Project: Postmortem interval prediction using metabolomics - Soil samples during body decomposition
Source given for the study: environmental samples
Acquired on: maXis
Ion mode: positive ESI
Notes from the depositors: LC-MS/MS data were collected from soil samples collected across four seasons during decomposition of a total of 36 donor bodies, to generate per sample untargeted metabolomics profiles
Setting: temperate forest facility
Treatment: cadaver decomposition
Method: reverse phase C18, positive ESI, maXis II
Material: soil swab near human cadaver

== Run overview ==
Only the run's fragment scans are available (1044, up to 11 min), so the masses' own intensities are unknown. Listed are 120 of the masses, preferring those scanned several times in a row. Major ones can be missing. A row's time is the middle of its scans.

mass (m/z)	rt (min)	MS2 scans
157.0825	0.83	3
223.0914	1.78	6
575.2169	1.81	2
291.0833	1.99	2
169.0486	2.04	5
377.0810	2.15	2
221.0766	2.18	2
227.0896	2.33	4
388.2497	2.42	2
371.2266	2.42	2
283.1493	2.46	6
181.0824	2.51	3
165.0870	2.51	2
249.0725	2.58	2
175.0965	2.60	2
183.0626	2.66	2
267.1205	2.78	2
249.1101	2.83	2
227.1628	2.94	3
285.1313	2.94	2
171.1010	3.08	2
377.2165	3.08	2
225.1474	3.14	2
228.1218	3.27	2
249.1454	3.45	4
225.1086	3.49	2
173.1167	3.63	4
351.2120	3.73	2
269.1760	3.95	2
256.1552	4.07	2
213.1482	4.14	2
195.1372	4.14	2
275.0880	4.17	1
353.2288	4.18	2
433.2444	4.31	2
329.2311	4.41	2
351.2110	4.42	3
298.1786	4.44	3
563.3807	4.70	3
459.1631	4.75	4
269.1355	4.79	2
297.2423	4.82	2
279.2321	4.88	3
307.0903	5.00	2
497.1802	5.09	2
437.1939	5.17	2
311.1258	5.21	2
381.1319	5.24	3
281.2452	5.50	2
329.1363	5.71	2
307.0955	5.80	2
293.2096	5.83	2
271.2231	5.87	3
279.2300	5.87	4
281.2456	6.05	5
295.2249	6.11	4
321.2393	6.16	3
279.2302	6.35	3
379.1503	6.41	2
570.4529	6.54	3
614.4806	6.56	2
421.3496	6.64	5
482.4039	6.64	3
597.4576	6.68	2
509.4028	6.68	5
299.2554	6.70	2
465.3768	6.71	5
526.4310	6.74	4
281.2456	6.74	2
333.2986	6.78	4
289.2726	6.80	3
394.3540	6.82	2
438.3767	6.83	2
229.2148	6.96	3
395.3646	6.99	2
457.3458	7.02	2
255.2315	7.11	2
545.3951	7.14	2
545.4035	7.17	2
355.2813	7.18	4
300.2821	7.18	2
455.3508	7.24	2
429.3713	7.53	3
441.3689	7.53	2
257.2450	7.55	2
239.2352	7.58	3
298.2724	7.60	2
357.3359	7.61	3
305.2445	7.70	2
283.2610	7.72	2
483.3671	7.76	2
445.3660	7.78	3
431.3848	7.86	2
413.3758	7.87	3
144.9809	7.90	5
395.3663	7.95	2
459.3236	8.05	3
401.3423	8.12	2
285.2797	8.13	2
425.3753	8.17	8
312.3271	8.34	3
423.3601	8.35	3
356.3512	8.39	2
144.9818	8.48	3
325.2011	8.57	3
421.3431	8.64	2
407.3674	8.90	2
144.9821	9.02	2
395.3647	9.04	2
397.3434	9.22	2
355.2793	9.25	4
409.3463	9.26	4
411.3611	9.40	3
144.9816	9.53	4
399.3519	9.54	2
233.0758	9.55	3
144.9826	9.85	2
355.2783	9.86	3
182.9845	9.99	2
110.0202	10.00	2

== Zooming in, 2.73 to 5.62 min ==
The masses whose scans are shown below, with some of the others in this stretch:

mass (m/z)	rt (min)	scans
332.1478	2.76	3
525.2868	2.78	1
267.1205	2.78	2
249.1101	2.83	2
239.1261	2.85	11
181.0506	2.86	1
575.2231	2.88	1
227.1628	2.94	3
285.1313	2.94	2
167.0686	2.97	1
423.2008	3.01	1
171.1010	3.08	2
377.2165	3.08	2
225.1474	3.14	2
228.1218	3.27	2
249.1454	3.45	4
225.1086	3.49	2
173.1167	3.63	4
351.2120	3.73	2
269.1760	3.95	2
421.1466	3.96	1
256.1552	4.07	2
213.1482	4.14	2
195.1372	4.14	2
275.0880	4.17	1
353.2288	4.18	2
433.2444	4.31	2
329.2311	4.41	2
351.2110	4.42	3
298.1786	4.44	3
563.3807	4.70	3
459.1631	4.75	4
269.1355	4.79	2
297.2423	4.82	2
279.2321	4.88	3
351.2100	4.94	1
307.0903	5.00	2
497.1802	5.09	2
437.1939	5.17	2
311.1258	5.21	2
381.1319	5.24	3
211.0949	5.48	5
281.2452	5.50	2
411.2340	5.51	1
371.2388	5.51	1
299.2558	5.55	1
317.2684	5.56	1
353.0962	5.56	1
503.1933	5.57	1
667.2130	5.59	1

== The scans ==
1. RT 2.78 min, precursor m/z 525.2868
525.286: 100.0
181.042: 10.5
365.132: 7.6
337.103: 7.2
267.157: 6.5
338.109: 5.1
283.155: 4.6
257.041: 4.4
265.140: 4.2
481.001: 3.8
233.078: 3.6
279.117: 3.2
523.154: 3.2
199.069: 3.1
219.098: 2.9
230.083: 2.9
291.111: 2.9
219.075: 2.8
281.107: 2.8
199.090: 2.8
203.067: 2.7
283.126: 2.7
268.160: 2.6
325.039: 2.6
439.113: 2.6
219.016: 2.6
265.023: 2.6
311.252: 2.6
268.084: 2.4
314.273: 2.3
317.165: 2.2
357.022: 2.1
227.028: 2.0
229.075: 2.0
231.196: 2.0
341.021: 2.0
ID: Best ion formula, uncertain: C22H46NaO12+. This ion alone may not settle the call.

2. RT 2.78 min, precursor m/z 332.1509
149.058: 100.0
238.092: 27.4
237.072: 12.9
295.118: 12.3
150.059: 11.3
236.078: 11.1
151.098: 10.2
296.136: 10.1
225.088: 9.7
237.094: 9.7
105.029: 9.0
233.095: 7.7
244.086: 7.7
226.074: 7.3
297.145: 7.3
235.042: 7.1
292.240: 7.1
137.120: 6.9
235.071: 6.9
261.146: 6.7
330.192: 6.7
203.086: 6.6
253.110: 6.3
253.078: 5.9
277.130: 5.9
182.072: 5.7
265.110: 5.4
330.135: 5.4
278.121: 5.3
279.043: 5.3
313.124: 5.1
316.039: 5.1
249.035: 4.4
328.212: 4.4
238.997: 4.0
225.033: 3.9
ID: Best ion formula, uncertain: C18H22NO5+. This scan alone may not settle the call. Estimated probability 0.87.
Assigned peaks: m/z 149.058 C9H9O2+; m/z 151.098 C6H15O4+; m/z 203.086 C16H11+; m/z 225.088 C15H13O2+; m/z 233.095 C17H13O+; m/z 261.146 C16H21O3+ (loss of C2HNO2)

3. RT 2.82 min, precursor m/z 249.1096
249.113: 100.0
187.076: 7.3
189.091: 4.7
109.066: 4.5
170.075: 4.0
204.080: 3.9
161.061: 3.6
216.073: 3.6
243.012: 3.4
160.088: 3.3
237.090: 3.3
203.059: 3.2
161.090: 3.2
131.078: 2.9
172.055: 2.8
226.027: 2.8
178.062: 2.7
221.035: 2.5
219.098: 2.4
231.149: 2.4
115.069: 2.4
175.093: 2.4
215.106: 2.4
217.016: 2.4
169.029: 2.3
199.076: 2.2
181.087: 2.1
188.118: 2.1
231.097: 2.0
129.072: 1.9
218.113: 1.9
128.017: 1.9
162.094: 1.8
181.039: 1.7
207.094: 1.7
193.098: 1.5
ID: Best ion formula, uncertain: C14H17O4+. This scan alone may not settle the call.

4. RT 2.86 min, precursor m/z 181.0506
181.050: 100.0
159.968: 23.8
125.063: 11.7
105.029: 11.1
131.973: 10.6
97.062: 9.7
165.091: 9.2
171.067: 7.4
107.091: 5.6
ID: Best ion formula, uncertain: C9H9O4+. This scan alone may not settle the call.

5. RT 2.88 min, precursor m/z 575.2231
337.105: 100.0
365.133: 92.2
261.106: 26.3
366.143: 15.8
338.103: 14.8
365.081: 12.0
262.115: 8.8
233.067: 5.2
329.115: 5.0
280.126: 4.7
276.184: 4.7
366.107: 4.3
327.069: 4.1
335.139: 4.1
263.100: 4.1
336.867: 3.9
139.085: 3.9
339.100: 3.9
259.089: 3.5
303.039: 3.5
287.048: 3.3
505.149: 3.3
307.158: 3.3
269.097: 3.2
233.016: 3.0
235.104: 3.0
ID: Ion C31H36NaO9+, likely [M+Na]+ of C31H36O9; structure open. Estimated probability 0.76.
Assigned peaks: m/z 233.067 C9H13O7+; m/z 335.139 C23H20NaO+; m/z 365.081 C15H18NaO9+; m/z 365.133 C20H22NaO5+

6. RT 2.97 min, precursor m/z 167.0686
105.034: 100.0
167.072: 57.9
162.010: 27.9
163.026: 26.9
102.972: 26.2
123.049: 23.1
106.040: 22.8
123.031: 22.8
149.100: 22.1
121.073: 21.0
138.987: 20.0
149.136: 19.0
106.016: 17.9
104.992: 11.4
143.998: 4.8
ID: The ion is C9H11O3+. This scan alone may not settle the call. Some main peaks are unassigned, so the spectrum may be mixed.

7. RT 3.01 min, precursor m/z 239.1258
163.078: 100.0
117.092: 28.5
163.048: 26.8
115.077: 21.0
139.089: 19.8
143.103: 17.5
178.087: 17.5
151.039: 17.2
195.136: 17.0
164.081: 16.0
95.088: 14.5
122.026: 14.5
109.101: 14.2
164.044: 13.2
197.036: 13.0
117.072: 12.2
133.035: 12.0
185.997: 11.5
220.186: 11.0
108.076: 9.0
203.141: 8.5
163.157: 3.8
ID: The ion is C13H19O4+. This scan alone may not settle the call. Some main peaks are unassigned, so the spectrum may be mixed.

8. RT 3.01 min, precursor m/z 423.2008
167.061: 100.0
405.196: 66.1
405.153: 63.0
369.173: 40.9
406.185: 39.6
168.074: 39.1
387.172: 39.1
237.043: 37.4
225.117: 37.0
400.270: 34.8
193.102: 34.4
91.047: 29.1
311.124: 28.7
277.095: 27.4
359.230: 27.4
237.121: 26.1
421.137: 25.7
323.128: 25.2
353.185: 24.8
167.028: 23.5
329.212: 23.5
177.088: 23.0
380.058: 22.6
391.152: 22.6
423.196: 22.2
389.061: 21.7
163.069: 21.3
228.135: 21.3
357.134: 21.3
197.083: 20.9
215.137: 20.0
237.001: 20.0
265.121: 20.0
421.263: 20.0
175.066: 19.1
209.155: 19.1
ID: The ion is C22H31O8+. This scan alone may not settle the call. Some main peaks are unassigned, so the spectrum may be mixed.

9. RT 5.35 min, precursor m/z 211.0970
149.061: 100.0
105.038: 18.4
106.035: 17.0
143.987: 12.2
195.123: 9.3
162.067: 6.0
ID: Likely 2-(2-Hydroxyethoxy)ethyl benzoate, O=C(OCCOCCO)c1ccccc1 (C11H14O4, [M+H]+). This scan alone may not settle the call. Estimated probability 0.77.
Ranked candidates for C11H14O4 [M+H]+: 2-(2-Hydroxyethoxy)ethyl benzoate, O=C(OCCOCCO)c1ccccc1 (0.77); something else (0.23)
Assigned peaks: m/z 149.061 C9H9O2+ (piece *CCOC(=O)c1ccccc1)

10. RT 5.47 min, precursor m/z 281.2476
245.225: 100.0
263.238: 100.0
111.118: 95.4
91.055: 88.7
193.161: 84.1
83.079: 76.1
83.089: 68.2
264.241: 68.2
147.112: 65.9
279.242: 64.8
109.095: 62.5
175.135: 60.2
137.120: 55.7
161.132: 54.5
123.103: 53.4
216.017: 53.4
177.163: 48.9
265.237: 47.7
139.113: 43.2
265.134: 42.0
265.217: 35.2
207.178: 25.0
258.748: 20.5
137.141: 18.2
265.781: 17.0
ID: Best ion formula, uncertain: C18H33O2+.

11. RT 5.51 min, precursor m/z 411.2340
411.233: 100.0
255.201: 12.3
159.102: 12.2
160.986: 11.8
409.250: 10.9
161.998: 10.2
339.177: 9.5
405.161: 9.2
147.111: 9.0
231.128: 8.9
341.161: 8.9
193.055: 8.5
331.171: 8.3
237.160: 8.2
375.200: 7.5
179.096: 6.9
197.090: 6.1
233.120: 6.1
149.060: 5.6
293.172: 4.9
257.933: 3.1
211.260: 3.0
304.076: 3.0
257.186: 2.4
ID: The ion is C20H36NaO7+. This ion alone may not settle the call.

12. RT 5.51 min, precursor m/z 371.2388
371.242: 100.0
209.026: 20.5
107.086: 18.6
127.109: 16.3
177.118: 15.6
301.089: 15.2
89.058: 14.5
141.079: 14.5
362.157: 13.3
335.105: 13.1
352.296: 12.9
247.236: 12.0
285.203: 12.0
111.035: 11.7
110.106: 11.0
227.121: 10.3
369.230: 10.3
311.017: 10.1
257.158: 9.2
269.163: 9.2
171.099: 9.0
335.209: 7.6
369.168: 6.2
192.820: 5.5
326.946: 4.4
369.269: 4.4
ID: By mass alone: 107.086 C8H11+, 89.058 C4H9O2+.

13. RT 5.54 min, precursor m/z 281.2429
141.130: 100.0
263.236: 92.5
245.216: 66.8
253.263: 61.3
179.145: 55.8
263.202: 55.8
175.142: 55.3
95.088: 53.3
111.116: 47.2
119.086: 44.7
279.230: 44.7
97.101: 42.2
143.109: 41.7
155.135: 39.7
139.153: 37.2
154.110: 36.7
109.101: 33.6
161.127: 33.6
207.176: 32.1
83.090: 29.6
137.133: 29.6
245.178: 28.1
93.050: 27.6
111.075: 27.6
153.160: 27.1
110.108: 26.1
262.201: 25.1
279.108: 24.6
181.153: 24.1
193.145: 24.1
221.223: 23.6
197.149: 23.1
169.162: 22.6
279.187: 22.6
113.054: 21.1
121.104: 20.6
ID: Mass differences fit C2H4O2 to 221.223.

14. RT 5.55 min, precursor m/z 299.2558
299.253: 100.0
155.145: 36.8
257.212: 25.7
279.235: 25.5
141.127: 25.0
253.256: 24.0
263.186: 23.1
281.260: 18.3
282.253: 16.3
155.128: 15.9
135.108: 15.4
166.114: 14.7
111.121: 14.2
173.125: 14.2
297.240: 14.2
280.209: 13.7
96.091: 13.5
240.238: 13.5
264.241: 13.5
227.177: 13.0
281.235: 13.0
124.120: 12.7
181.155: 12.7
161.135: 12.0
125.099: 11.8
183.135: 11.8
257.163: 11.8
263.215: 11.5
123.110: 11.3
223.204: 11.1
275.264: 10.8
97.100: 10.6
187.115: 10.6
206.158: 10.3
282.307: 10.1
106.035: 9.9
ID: Mass differences fit C3H6 to 257.212. By mass alone: 97.100 C7H13+.

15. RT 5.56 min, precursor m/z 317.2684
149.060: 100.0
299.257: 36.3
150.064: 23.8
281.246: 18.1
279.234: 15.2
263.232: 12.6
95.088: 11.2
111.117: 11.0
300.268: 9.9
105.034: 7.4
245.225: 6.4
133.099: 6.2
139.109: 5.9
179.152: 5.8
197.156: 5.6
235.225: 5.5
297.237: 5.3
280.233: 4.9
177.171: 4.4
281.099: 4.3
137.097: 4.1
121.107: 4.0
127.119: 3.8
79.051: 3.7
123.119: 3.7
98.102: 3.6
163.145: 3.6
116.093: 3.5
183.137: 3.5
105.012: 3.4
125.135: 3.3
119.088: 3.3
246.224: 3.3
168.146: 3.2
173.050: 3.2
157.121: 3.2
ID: Ion C18H37O4+, likely [M+H]+ of C18H36O4; structure open.

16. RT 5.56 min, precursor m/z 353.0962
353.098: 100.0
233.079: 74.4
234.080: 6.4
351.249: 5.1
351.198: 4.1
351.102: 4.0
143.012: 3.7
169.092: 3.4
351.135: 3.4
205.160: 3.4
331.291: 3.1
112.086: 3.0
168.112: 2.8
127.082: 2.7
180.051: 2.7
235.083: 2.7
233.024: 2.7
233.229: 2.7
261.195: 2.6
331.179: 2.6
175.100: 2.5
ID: Ion C18H18NaO6+, likely [M+Na]+ of C18H18O6; structure open. This scan alone may not settle the call. Estimated probability 0.84.
Ranked candidates for C18H18O6 [M+Na]+: O=C(OCCOCCOC(=O)c1ccccc1O)c1ccccc1 (in silico) (0.18); something else (0.82)

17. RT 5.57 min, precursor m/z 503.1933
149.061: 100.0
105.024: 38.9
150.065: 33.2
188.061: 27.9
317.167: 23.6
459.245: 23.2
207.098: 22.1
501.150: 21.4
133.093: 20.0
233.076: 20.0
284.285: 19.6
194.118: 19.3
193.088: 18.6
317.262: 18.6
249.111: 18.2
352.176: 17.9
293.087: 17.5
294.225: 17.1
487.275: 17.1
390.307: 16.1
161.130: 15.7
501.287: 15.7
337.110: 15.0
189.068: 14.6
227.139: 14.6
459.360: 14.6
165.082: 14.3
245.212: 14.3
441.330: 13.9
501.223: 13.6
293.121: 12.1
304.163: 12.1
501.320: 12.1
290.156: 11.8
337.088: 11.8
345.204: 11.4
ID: The ion is C26H31O10+. This scan alone may not settle the call. Some main peaks are unassigned, so the spectrum may be mixed.

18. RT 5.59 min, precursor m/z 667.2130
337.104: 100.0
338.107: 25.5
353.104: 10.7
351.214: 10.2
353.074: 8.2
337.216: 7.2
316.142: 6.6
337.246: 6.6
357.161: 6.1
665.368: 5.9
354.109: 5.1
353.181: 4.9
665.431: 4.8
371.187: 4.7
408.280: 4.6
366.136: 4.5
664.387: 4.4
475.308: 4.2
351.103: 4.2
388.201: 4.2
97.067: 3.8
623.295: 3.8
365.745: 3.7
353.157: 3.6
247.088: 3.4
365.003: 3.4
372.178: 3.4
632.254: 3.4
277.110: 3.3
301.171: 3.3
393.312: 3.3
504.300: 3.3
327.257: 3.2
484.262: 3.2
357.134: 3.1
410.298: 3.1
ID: Formula candidates: C36H36NaO11+ 0.09.

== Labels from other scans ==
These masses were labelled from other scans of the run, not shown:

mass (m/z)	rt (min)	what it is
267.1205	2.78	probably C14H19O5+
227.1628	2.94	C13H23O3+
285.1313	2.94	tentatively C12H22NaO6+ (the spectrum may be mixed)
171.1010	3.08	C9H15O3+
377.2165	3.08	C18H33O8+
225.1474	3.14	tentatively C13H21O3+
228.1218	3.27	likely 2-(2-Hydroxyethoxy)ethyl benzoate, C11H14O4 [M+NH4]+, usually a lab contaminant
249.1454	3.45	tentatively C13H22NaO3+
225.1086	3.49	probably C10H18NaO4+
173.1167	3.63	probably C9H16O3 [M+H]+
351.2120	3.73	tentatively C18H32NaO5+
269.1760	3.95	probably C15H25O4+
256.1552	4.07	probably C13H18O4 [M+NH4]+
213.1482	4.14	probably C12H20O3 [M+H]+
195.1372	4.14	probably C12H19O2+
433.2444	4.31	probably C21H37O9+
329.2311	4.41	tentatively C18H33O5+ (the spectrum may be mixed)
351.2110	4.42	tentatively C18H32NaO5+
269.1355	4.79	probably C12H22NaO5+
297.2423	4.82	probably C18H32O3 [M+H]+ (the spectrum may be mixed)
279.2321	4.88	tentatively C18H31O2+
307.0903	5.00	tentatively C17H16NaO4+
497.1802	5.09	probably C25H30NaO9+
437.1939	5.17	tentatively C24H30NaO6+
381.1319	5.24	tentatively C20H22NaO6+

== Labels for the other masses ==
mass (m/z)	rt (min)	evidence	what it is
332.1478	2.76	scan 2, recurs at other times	tentatively C18H22NO5+ (perhaps background, or a peak's tail)
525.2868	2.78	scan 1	tentatively C22H46NaO12+
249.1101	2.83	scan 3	tentatively C14H17O4+
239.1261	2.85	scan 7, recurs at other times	probably C13H19O4+ (the spectrum may be mixed) (perhaps background, or a peak's tail)
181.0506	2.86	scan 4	tentatively C9H9O4+
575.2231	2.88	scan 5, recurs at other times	probably C31H36O9 [M+Na]+ (perhaps background, or a peak's tail)
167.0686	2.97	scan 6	probably C9H11O3+ (the spectrum may be mixed)
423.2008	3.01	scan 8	probably C22H31O8+ (the spectrum may be mixed)
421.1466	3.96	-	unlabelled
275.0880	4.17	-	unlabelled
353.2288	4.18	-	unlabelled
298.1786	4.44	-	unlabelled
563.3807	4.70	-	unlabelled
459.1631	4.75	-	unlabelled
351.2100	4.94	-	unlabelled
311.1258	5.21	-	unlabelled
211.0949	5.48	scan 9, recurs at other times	likely 2-(2-Hydroxyethoxy)ethyl benzoate, C11H14O4 [M+H]+, usually a lab contaminant (perhaps background, or a peak's tail)
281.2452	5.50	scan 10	tentatively C18H33O2+
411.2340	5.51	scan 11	probably C20H36NaO7+
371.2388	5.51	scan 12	unlabelled
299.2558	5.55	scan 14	unlabelled
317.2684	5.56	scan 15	probably C18H36O4 [M+H]+
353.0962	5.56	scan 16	probably C18H18O6 [M+Na]+
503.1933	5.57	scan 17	probably C26H31O10+ (the spectrum may be mixed)
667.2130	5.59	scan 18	unlabelled